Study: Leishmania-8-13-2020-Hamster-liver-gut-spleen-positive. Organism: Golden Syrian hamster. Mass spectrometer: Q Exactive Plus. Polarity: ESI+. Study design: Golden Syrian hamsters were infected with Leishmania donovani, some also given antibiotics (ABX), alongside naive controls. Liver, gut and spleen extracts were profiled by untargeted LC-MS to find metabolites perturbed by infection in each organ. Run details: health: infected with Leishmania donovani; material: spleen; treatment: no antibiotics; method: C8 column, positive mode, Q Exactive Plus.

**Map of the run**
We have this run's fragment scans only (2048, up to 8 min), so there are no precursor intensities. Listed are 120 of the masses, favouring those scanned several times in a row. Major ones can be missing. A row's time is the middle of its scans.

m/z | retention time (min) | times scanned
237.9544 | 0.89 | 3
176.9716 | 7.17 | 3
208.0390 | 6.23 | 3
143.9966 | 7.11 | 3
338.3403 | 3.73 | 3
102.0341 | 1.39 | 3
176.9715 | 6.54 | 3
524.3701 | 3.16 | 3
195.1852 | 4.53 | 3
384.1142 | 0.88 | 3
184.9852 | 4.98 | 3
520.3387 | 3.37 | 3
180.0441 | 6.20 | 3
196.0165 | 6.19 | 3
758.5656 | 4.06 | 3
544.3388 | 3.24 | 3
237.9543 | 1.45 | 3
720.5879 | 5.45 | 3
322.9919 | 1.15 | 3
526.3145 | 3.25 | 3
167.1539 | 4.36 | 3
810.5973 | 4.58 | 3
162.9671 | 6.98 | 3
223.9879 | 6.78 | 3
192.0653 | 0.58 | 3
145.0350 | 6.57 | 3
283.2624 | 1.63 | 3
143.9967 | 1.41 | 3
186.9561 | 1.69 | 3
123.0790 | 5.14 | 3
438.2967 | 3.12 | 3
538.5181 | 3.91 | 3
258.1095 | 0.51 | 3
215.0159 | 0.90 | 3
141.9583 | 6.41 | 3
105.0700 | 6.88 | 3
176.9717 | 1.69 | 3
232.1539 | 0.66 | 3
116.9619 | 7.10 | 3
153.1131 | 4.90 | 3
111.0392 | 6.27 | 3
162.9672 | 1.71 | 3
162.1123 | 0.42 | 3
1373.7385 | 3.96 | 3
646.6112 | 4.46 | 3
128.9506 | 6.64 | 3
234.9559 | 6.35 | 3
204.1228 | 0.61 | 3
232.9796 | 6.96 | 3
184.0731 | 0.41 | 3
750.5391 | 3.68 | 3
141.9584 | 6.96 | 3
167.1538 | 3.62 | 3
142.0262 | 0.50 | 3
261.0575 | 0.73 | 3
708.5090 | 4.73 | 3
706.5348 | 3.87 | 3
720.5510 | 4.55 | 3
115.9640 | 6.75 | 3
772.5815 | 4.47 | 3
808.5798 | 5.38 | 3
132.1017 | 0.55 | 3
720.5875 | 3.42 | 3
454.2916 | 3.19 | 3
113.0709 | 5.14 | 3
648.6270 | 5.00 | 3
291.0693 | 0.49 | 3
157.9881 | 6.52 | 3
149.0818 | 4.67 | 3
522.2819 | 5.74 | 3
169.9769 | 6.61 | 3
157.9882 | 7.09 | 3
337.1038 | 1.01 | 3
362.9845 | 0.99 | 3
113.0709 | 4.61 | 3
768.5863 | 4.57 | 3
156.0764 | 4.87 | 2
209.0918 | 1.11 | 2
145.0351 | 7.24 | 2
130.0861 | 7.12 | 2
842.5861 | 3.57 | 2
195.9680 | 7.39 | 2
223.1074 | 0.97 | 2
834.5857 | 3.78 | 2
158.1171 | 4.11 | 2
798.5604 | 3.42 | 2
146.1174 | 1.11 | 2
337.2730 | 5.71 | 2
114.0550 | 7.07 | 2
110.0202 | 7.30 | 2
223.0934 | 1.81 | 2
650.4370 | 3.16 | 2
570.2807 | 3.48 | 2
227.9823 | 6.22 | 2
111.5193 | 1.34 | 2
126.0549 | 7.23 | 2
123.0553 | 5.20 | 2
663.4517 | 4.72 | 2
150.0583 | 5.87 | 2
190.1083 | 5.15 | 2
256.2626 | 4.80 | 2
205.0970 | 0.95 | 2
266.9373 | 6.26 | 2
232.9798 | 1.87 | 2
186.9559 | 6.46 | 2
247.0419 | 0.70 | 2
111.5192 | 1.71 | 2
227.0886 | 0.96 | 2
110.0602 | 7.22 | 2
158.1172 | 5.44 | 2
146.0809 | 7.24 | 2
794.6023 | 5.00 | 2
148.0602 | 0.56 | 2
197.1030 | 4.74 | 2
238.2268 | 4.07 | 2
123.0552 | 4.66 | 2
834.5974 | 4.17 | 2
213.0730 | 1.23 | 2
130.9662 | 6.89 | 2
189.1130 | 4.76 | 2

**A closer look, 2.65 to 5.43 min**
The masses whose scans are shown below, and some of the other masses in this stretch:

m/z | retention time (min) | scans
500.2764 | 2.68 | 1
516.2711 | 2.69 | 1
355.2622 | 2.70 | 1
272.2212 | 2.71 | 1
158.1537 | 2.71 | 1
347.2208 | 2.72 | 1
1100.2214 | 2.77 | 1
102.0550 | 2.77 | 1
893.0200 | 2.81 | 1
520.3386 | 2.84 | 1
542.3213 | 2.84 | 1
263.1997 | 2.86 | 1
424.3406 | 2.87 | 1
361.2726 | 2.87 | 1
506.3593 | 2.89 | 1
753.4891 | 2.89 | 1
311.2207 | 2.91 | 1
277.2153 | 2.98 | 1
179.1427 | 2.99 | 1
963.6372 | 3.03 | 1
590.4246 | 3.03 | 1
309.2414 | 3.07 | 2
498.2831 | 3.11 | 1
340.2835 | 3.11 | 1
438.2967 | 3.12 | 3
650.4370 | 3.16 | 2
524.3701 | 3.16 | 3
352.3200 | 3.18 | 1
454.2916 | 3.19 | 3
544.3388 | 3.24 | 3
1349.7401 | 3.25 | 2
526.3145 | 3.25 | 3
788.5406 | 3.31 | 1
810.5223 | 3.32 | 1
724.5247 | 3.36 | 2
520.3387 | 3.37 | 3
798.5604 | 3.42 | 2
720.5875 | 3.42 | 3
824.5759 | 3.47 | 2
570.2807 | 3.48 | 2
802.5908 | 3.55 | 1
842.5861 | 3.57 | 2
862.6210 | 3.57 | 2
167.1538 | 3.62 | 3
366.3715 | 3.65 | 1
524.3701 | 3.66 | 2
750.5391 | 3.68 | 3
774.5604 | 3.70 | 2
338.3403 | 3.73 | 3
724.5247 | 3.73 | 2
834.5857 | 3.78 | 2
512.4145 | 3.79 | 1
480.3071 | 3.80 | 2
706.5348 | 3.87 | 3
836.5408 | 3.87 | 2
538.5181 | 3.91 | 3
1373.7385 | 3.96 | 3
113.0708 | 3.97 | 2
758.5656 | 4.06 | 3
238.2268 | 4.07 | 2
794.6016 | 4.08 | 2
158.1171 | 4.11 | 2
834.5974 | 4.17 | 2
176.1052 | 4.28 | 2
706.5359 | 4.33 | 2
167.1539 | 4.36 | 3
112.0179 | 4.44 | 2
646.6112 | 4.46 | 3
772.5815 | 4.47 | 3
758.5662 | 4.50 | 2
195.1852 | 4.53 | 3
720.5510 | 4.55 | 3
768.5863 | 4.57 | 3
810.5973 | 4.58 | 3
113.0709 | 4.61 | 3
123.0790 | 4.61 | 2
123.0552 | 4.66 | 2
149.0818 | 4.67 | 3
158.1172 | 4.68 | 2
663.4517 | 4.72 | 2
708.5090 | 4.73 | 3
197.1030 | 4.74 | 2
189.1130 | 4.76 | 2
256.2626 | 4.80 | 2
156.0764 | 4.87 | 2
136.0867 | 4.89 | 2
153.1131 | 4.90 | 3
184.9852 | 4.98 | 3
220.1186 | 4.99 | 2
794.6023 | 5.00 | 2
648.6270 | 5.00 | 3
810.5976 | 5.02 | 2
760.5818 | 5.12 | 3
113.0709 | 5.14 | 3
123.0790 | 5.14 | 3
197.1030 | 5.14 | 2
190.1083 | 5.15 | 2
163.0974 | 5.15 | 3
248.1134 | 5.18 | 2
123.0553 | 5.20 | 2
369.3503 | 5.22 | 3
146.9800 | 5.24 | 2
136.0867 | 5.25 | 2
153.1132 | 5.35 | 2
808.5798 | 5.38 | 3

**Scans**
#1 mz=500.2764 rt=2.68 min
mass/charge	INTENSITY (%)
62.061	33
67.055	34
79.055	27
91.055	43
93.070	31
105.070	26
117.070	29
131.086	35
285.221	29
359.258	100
C25H42NO7P, [M+H]+: LPE 20:5 or an isomer (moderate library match). Compound class: lysophosphatidylethanolamine.
Annotated peaks:
  79.055: C6H7+
  91.055: C7H7+
  93.070: C7H9+
  117.070: C9H9+
  131.086: C10H11+
  359.258: C23H35O3+

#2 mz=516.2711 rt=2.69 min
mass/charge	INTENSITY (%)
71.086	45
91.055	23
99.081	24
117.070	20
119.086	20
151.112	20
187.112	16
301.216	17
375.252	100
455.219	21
Composition C25H43NO8P+; not identified further. Likely class: Glycerophospholipids.
Annotated peaks:
  71.086: C5H11+
  91.055: C7H7+
  99.081: C6H11O+
  117.070: C9H9+
  119.086: C9H11+
  151.112: C10H15O+
  187.112: C13H15O+
  301.216: C20H29O2+
  375.252: C23H35O4+
  455.219: C23H36O7P+ (loss of C2H7NO)

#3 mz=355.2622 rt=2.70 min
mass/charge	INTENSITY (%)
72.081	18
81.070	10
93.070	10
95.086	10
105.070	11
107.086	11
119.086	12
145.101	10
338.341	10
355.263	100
C24H35O2+; most likely C24H38O4 as [M+H-2H2O]+. No structure assigned. Likely class: Steroids and steroid derivatives.
Annotated peaks:
  81.070: C6H9+
  93.070: C7H9+
  95.086: C7H11+
  105.070: C8H9+
  107.086: C8H11+
  119.086: C9H11+
  145.101: C11H13+
  355.263: C24H35O2+ (precursor)
Chance of each structure for C24H38O4 [M+H-2H2O]+:
  0.23 Apocholic acid, CC(CCC(=O)O)C1CCC2=C3CCC4CC(O)CCC4(C)C3CC(O)C21C
  0.04 7alpha,12alpha-Dihydroxy-5beta-chol-3-en-24-oic Acid, CC(CCC(=O)O)C1CCC2C3C(O)CC4C=CCCC4(C)C3CC(O)C12C
  0.73 something else

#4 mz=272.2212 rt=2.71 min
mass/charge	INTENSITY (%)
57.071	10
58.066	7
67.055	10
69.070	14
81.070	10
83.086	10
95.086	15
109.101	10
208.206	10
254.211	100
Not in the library, but it fragments like 2-hydroxypentadecanal oxime (CCCCCCCCCCCCCC(O)C=NO) offset by +13.9793 = +O -H2. 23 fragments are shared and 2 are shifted. Likely C15H29NO3, observed as [M+H]+. Treat the relationship as a lead only.
Annotated peaks:
  57.071: C4H9+
  67.055: C5H7+
  69.070: C5H9+
  81.070: C6H9+
  83.086: C6H11+
  95.086: C7H11+
  109.101: C8H13+
  254.211: C15H28NO2+ (loss of H2O)

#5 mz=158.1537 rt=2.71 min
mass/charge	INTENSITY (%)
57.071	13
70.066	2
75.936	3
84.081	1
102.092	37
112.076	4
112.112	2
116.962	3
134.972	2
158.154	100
C9H20NO+; most likely C9H19NO as [M+H]+. No structure assigned.
Annotated peaks:
  57.071: C4H9+
  70.066: C4H8N+ (loss of C5H12O)
  102.092: C5H12NO+ (loss of C4H8)
  112.112: C7H14N+ (loss of C2H6O)
  158.154: C9H20NO+ (precursor)
Chance of each structure for C9H19NO [M+H]+:
  0.12 N,N-dibutylformamide, CCCCN(C=O)CCCC
  0.04 N-(2-methylpropyl)pentanamide, CCCCC(=O)NCC(C)C
  0.84 something else

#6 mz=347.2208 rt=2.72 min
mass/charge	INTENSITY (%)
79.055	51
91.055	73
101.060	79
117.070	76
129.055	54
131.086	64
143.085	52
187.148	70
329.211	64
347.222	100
Composition C21H31O4+; not identified further.
Annotated peaks:
  79.055: C6H7+
  91.055: C7H7+
  101.060: C5H9O2+
  117.070: C9H9+
  129.055: C6H9O3+
  131.086: C10H11+
  143.085: C11H11+
  187.148: C14H19+
  329.211: C21H29O3+ (loss of H2O)
  347.222: C21H31O4+ (precursor)
Chance of each structure for C21H32O5 [M+H-H2O]+:
  0.07 CCCCCC(O)C#CC1C(O)CC2OC(=CCCCC(=O)OC)CC21
  0.03 CCCCCC(=O)C=CC1C(O)CC(=O)C1CC=CCCCC(=O)OC
  0.90 something else

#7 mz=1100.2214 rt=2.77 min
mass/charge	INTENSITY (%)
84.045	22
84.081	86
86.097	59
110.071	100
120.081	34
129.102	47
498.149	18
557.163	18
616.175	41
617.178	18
Low-mass fragments fit 120.081 C8H10N+, 110.071 C5H8N3+, 86.097 C5H12N+, 84.081 C5H10N+, 84.045 C4H6NO+. Commonly read as 120.081 (phenylalanine immonium), 110.071 (histidine immonium), 84.081 (lysine or pipecolate immonium), though other structures fit.

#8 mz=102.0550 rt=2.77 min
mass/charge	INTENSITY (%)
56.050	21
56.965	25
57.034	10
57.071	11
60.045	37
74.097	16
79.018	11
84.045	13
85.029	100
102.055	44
C4H8NO2+; most likely C4H7NO2 as [M+H]+. No structure assigned.
Annotated peaks:
  56.050: C3H6N+ (loss of CH2O2)
  57.034: C3H5O+ (loss of CH3NO)
  60.045: C2H6NO+ (loss of C2H2O)
  84.045: C4H6NO+ (loss of H2O)
  85.029: C4H5O2+ (loss of NH3)
  102.055: C4H8NO2+ (precursor)
Chance of each structure for C4H7NO2 [M+H]+:
  0.15 Acetoacetamide, CC(=O)CC(N)=O
  0.85 something else

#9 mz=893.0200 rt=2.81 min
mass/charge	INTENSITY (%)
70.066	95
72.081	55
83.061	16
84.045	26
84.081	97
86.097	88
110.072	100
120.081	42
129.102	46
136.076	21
Low-mass fragments fit 120.081 C8H10N+, 110.072 C5H8N3+, 86.097 C5H12N+, 84.081 C5H10N+, 84.045 C4H6NO+, 83.061 C4H7N2+, 72.081 C4H10N+, 70.066 C4H8N+. Commonly read as 120.081 (phenylalanine immonium), 110.072 (histidine immonium), 84.081 (lysine or pipecolate immonium), though other structures fit.

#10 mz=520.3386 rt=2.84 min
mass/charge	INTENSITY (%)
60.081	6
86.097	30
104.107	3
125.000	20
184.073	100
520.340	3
Level 3: LPC 18:2 | C26H50NO7P | [M+H]+.
Annotated peaks:
  60.081: C3H10N+
  86.097: C5H12N+
  125.000: C2H6O4P+
  184.073: C5H15NO4P+
  520.340: C26H51NO7P+ (precursor)

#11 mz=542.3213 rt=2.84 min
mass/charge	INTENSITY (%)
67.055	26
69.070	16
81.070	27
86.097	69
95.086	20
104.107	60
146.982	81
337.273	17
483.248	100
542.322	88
Appears at about the same time as scan 10, and the two masses fit one molecule, C26H50NO7P, as [M+H]+ there and [M+Na]+ here. So this ion is probably C26H50NNaO7P+.
Annotated peaks:
  67.055: C5H7+
  69.070: C5H9+
  81.070: C6H9+
  86.097: C5H12N+
  95.086: C7H11+
  104.107: C5H14NO+
  146.982: C2H5NaO4P+
  483.248: C23H41NaO7P+ (loss of C3H9N)
  542.322: C26H50NNaO7P+ (precursor)

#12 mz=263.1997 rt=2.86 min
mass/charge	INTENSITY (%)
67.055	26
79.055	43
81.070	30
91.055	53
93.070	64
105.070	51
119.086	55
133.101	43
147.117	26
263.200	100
Composition C17H27O2+; not identified further.
Annotated peaks:
  67.055: C5H7+
  79.055: C6H7+
  81.070: C6H9+
  91.055: C7H7+
  93.070: C7H9+
  105.070: C8H9+
  119.086: C9H11+
  133.101: C10H13+
  147.117: C11H15+
  263.200: C17H27O2+ (precursor)

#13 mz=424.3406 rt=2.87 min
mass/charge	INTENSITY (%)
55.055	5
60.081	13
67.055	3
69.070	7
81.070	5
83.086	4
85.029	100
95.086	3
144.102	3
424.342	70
Composition C25H46NO4+; not identified further. Likely class: Fatty Acyls.
Annotated peaks:
  55.055: C4H7+
  60.081: C3H10N+
  69.070: C5H9+
  81.070: C6H9+
  83.086: C6H11+
  85.029: C4H5O2+
  424.342: C25H46NO4+ (precursor)

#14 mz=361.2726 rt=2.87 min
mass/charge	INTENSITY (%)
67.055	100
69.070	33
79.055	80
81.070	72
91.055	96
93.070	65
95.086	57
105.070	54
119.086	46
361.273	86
Composition C23H37O3+; not identified further.
Annotated peaks:
  67.055: C5H7+
  69.070: C5H9+
  79.055: C6H7+
  81.070: C6H9+
  91.055: C7H7+
  93.070: C7H9+
  95.086: C7H11+
  105.070: C8H9+
  119.086: C9H11+
  361.273: C23H37O3+ (precursor)

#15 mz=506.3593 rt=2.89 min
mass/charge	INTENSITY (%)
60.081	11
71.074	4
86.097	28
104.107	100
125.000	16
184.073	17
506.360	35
C26H53NO6P+; most likely C26H52NO6P as [M+H]+. No structure assigned. Likely class: Glycerophospholipids.
Annotated peaks:
  60.081: C3H10N+
  86.097: C5H12N+
  104.107: C5H14NO+
  125.000: C2H6O4P+
  184.073: C5H15NO4P+
  506.360: C26H53NO6P+ (precursor)

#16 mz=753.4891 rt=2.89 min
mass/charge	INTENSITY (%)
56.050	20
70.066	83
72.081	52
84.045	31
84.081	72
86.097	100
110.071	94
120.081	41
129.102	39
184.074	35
Low-mass fragments fit 120.081 C8H10N+, 110.071 C5H8N3+, 86.097 C5H12N+, 84.081 C5H10N+, 84.045 C4H6NO+, 72.081 C4H10N+, 70.066 C4H8N+, 56.050 C3H6N+. Commonly read as 120.081 (phenylalanine immonium), 110.071 (histidine immonium), 84.081 (lysine or pipecolate immonium), though other structures fit.

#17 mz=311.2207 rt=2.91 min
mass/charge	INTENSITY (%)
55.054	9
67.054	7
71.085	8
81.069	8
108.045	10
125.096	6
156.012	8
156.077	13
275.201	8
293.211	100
C18H31O4+; most likely C18H30O4 as [M+H]+. No structure assigned.
Annotated peaks:
  55.054: C4H7+
  67.054: C5H7+
  71.085: C5H11+
  81.069: C6H9+
  125.096: C8H13O+
  275.201: C18H27O2+ (loss of 2 H2O)
  293.211: C18H29O3+ (loss of H2O)

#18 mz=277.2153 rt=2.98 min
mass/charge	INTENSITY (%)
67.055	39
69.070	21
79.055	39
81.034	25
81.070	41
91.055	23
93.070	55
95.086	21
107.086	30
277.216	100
Composition C18H29O2+; not identified further.
Annotated peaks:
  67.055: C5H7+
  69.070: C5H9+
  79.055: C6H7+
  81.034: C5H5O+
  81.070: C6H9+
  91.055: C7H7+
  93.070: C7H9+
  95.086: C7H11+
  107.086: C8H11+
  277.216: C18H29O2+ (precursor)

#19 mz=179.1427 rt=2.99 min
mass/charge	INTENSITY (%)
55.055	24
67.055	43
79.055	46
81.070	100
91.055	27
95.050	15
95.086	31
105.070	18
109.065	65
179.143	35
Composition C12H19O+; not identified further.
Annotated peaks:
  55.055: C4H7+
  67.055: C5H7+
  79.055: C6H7+
  81.070: C6H9+ (loss of C6H10O)
  91.055: C7H7+ (loss of C5H12O)
  95.050: C6H7O+ (loss of C6H12)
  95.086: C7H11+ (loss of C5H8O)
  105.070: C8H9+ (loss of C4H10O)
  109.065: C7H9O+ (loss of C5H10)
  179.143: C12H19O+ (precursor)

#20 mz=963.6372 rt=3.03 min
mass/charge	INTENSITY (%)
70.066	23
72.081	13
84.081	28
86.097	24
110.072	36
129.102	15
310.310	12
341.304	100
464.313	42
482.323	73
Composition C46H97N2O14P2+; not identified further. This scan alone may not settle the call.
Annotated peaks:
  70.066: C4H8N+
  72.081: C4H10N+
  84.081: C5H10N+
  86.097: C5H12N+
  129.102: C6H13N2O+
  310.310: C20H40NO+
  341.304: C21H41O3+
  464.313: C23H47NO6P+

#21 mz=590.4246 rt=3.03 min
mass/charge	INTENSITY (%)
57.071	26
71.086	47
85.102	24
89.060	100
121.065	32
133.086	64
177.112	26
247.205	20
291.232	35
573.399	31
Composition C31H60NO9+; not identified further. Likely class: Phenol ethers.
Annotated peaks:
  57.071: C4H9+
  71.086: C5H11+
  85.102: C6H13+
  121.065: C8H9O+
  247.205: C17H27O+
  291.232: C19H31O2+
  573.399: C31H57O9+ (loss of NH3)

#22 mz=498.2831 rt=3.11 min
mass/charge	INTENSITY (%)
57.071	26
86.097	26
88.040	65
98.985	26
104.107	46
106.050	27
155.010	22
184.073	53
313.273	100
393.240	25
Tentatively the lipid LPS 16:0 (C22H44NO9P, [M+H]+).
Annotated peaks:
  57.071: C4H9+
  86.097: C5H12N+
  88.040: C3H6NO2+
  98.985: H4O4P+
  104.107: C5H14NO+
  106.050: C3H8NO3+
  155.010: C3H8O5P+
  184.073: C5H15NO4P+
  313.273: C19H37O3+
  393.240: C19H38O6P+

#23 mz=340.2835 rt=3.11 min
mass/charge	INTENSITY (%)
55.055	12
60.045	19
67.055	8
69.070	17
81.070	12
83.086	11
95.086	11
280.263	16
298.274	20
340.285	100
C20H38NO3+; most likely C20H37NO3 as [M+H]+. No structure assigned. Likely class: Fatty Acyls.
Annotated peaks:
  55.055: C4H7+
  60.045: C2H6NO+
  67.055: C5H7+
  69.070: C5H9+
  81.070: C6H9+
  83.086: C6H11+
  95.086: C7H11+
  280.263: C18H34NO+ (loss of C2H4O2)
  298.274: C18H36NO2+ (loss of C2H2O)
  340.285: C20H38NO3+ (precursor)

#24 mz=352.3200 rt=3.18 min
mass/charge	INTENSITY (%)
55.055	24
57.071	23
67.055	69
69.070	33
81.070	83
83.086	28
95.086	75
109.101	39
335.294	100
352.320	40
C22H42NO2+; most likely C22H38O2 as [M+NH4]+. No structure assigned. Likely class: Fatty Acyls.
Annotated peaks:
  55.055: C4H7+
  57.071: C4H9+
  67.055: C5H7+
  69.070: C5H9+
  81.070: C6H9+
  83.086: C6H11+
  95.086: C7H11+
  109.101: C8H13+
  335.294: C22H39O2+ (loss of NH3)
  352.320: C22H42NO2+ (precursor)

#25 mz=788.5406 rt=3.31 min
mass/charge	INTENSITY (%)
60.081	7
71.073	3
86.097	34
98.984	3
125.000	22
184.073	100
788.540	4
Likely the lipid PS 36:2 (C42H78NO10P, [M+H]+).
Annotated peaks:
  60.081: C3H10N+
  86.097: C5H12N+
  125.000: C2H6O4P+
  184.073: C5H15NO4P+
  788.540: C42H79NO10P+ (precursor)

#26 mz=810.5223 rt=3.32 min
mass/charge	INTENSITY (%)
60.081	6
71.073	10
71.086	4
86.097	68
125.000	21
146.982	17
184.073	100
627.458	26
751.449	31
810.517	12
Appears at about the same time as scan 25, and the two masses fit one molecule, C42H78NO10P, as [M+H]+ there and [M+Na]+ here. That would make the ion C42H78NNaO10P+.
Annotated peaks:
  60.081: C3H10N+
  86.097: C5H12N+
  146.982: C2H5NaO4P+

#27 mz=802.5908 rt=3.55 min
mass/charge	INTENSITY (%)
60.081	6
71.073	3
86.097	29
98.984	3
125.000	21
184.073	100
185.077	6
Lipid PC 36:2;O (C44H84NO9P, [M+H]+); chains and positions are not fixed.
Annotated peaks:
  60.081: C3H10N+
  86.097: C5H12N+
  125.000: C2H6O4P+
  184.073: C5H15NO4P+

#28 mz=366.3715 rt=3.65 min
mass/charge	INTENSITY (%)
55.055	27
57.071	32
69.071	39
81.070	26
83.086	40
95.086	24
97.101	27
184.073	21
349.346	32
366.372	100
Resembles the [M+H]+ spectrum of FA 22:1 amide (m/z 338.3417); the precursor differs by +C2H4. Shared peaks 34, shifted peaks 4. Likely C24H47NO, observed as [M+H]+. Reads as C2H4 more (chain two carbons longer, or two methyls).
Annotated peaks:
  55.055: C4H7+
  57.071: C4H9+
  69.071: C5H9+
  81.070: C6H9+
  83.086: C6H11+
  95.086: C7H11+
  97.101: C7H13+
  349.346: C24H45O+ (loss of NH3)
  366.372: C24H48NO+ (precursor)

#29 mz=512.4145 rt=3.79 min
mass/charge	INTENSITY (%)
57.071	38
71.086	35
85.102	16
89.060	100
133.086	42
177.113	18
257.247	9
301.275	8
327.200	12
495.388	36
Tentatively Dodecylheptaglycol, CCCCCCCCCCCCOCCOCCOCCOCCOCCOCCOCCO or a related isomer (C26H54O8, [M+NH4]+). Likely class: Organooxygen compounds.
Annotated peaks:
  57.071: C4H9+
  71.086: C5H11+
  85.102: C6H13+
  89.060: C4H9O2+
  133.086: C6H13O3+
  177.113: C8H17O4+
  257.247: C16H33O2+
  327.200: C14H31O8+
  495.388: C26H55O8+ (loss of NH3)
Chance of each structure for C26H54O8 [M+NH4]+:
  0.32 Dodecylheptaglycol, CCCCCCCCCCCCOCCOCCOCCOCCOCCOCCOCCO
  0.68 something else

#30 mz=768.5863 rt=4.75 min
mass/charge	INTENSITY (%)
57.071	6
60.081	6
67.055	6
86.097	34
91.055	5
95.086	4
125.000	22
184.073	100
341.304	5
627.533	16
Best ion formula, uncertain: C44H83NO7P+. Likely class: Glycerophospholipids.
Annotated peaks:
  57.071: C4H9+
  60.081: C3H10N+
  67.055: C5H7+
  86.097: C5H12N+
  91.055: C7H7+
  95.086: C7H11+
  125.000: C2H6O4P+
  184.073: C5H15NO4P+
  341.304: C21H41O3+
  627.533: C41H71O4+

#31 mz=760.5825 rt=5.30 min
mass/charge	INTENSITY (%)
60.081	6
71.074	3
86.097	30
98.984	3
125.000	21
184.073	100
[M+H]+ of PC 34:1, C42H82NO8P (rule-based lipid annotation). Sum composition; the individual chains are not resolved.
Annotated peaks:
  60.081: C3H10N+
  86.097: C5H12N+
  125.000: C2H6O4P+
  184.073: C5H15NO4P+

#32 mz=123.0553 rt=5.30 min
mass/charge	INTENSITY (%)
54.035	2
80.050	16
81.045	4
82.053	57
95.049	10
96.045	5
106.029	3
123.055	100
Best structure, with high confidence: Nicotinamide, NC(=O)c1cccnc1 (C6H6N2O, [M+H]+). Likely class: Pyridines and derivatives.
Annotated peaks:
  80.050: C5H6N+ (loss of HNCO)
  81.045: C4H5N2+ (loss of C2H2O)
  96.045: C5H6NO+ (loss of HCN)
  106.029: C6H4NO+ (loss of NH3)
  123.055: C6H7N2O+ (precursor)
Chance of each structure for C6H6N2O [M+H]+:
  0.90 Nicotinamide, NC(=O)c1cccnc1
  0.10 something else

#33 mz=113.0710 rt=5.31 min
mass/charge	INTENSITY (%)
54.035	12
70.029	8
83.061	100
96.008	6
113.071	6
Composition C5H9N2O+; not identified further.
Annotated peaks:
  54.035: C3H4N+ (loss of C2H5NO)
  70.029: C3H4NO+ (loss of C2H5N)
  83.061: C4H7N2+ (loss of CH2O)
  113.071: C5H9N2O+ (precursor)

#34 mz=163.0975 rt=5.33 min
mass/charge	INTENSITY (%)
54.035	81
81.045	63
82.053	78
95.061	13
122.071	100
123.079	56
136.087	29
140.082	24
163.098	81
Composition C8H11N4+; not identified further.
Annotated peaks:
  54.035: C3H4N+
  81.045: C4H5N2+ (loss of C4H6N2)
  95.061: C5H7N2+ (loss of C3H4N2)
  122.071: C6H8N3+ (loss of C2H3N)
  123.079: C6H9N3+•
  136.087: C7H10N3+ (loss of HCN)
  163.098: C8H11N4+ (precursor)

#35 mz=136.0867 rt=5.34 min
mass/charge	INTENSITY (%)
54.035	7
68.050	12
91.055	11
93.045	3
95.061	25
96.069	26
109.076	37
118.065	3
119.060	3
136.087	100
Composition C7H10N3+; not identified further.
Annotated peaks:
  54.035: C3H4N+ (loss of C4H6N2)
  68.050: C4H6N+ (loss of C3H4N2)
  93.045: C5H5N2+ (loss of C2H5N)
  95.061: C5H7N2+ (loss of C2H3N)
  109.076: C6H9N2+ (loss of HCN)
  119.060: C7H7N2+ (loss of NH3)
  136.087: C7H10N3+ (precursor)

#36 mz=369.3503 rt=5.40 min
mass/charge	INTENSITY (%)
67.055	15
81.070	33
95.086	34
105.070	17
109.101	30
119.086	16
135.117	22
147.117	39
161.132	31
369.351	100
Composition C27H45+; not identified further. Likely class: Steroids and steroid derivatives.
Annotated peaks:
  67.055: C5H7+
  81.070: C6H9+
  95.086: C7H11+
  105.070: C8H9+
  109.101: C8H13+
  119.086: C9H11+
  135.117: C10H15+
  147.117: C11H15+
  161.132: C12H17+
  369.351: C27H45+ (precursor)

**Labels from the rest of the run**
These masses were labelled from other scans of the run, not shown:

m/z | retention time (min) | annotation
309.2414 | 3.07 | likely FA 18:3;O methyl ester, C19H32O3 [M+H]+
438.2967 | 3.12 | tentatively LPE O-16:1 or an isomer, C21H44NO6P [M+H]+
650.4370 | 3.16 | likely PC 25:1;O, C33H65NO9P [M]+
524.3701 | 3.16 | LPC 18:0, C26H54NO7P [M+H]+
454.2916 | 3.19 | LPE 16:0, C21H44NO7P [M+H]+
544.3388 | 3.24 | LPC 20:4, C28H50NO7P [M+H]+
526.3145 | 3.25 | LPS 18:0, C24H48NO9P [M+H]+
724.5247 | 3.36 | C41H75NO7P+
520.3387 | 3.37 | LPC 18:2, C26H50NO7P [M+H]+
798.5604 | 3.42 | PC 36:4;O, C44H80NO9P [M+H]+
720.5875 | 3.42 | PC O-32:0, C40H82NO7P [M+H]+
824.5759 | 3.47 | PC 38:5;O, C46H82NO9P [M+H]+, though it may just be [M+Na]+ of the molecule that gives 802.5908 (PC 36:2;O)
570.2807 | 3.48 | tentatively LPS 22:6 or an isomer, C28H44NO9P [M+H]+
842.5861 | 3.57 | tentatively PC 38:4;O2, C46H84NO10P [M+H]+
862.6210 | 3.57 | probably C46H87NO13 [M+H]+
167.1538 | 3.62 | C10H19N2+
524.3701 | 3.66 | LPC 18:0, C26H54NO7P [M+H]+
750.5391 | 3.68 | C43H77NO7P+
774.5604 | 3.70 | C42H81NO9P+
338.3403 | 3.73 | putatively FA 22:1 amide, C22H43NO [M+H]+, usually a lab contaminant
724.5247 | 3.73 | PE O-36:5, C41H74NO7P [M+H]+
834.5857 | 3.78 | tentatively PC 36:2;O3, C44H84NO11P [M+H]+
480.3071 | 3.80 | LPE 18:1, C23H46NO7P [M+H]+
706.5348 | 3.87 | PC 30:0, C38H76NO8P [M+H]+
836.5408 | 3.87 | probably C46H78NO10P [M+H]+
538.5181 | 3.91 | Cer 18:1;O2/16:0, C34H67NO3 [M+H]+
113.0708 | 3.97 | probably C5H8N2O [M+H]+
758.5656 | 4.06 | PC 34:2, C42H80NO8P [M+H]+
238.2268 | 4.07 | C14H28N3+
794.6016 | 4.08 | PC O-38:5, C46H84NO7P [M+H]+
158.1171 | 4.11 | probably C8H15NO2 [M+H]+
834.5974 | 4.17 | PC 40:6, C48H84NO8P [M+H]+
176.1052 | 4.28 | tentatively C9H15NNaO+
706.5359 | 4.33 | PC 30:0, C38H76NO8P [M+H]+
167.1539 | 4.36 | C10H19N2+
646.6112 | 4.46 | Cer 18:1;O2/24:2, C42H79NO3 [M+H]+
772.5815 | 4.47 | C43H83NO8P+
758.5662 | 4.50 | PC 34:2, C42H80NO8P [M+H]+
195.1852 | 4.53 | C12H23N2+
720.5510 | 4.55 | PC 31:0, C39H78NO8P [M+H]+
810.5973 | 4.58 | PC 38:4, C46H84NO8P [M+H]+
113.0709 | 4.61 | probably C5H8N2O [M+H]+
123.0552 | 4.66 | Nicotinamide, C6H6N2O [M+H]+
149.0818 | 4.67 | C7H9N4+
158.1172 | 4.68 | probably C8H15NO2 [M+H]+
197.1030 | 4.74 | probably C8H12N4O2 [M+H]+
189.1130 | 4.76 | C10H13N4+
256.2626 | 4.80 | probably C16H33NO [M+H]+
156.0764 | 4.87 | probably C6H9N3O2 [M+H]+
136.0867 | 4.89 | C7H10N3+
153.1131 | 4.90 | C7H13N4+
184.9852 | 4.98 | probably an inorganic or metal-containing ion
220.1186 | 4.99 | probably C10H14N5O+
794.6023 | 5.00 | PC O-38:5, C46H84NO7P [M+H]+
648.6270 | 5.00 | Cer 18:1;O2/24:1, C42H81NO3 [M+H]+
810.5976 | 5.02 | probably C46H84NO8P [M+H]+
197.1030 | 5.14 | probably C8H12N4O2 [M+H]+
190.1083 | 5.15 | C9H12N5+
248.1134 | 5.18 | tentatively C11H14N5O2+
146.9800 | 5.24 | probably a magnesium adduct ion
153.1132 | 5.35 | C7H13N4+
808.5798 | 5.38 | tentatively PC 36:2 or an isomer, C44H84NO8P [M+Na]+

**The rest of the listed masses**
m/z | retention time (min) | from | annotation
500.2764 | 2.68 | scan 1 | tentatively LPE 20:5 or an isomer, C25H42NO7P [M+H]+
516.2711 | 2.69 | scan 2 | C25H43NO8P+
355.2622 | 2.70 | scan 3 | probably C24H38O4 [M+H-2H2O]+
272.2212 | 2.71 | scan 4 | probably C15H29NO3 [M+H]+
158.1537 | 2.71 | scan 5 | probably C9H19NO [M+H]+
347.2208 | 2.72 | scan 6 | C21H31O4+
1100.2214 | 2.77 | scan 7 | no label
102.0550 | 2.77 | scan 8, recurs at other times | probably C4H7NO2 [M+H]+ (perhaps background, or a peak's tail)
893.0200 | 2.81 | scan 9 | no label
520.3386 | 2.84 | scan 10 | LPC 18:2, C26H50NO7P [M+H]+
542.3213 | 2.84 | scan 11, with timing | probably [M+Na]+ of the molecule that gives 520.3386 (LPC 18:2)
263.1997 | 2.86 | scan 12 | C17H27O2+
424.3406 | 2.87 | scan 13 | C25H46NO4+
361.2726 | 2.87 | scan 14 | C23H37O3+
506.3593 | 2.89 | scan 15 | probably C26H52NO6P [M+H]+
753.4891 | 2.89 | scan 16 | no label
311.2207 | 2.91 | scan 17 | probably C18H30O4 [M+H]+
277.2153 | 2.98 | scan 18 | C18H29O2+
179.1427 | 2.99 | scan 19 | C12H19O+
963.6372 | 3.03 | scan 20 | probably C46H97N2O14P2+
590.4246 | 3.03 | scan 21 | C31H60NO9+
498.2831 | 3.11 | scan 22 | tentatively LPS 16:0, C22H44NO9P [M+H]+
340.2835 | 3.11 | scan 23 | probably C20H37NO3 [M+H]+
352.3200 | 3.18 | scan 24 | probably C22H38O2 [M+NH4]+
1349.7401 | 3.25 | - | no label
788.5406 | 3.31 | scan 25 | likely PS 36:2, C42H78NO10P [M+H]+
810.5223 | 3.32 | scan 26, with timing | probably [M+Na]+ of the molecule that gives 788.5406 (likely PS 36:2)
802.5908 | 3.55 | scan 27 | PC 36:2;O, C44H84NO9P [M+H]+
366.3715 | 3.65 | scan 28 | probably C24H47NO [M+H]+
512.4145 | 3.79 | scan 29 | tentatively Dodecylheptaglycol or an isomer, C26H54O8 [M+NH4]+, usually a lab contaminant
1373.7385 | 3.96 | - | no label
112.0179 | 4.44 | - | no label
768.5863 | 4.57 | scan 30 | tentatively C44H83NO7P+
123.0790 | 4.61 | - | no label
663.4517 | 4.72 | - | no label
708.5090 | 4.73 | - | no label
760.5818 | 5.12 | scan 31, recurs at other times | PC 34:1, C42H82NO8P [M+H]+ (perhaps background, or a peak's tail)
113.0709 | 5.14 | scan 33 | C5H9N2O+
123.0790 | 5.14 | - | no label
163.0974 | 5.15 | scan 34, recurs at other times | C8H11N4+ (perhaps background, or a peak's tail)
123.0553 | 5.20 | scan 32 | Nicotinamide, C6H6N2O [M+H]+
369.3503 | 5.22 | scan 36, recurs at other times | C27H45+ (perhaps background, or a peak's tail)
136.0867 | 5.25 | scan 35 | C7H10N3+

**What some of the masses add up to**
- At 2.84 min, 2 masses probably come from one molecule, LPC 18:2 (C26H50NO7P): 520.3386 [M+H]+ and 542.3213 [M+Na]+.
- At 3.31 min, 2 masses probably come from one molecule, likely PS 36:2 (C42H78NO10P): 788.5406 [M+H]+ and 810.5223 [M+Na]+.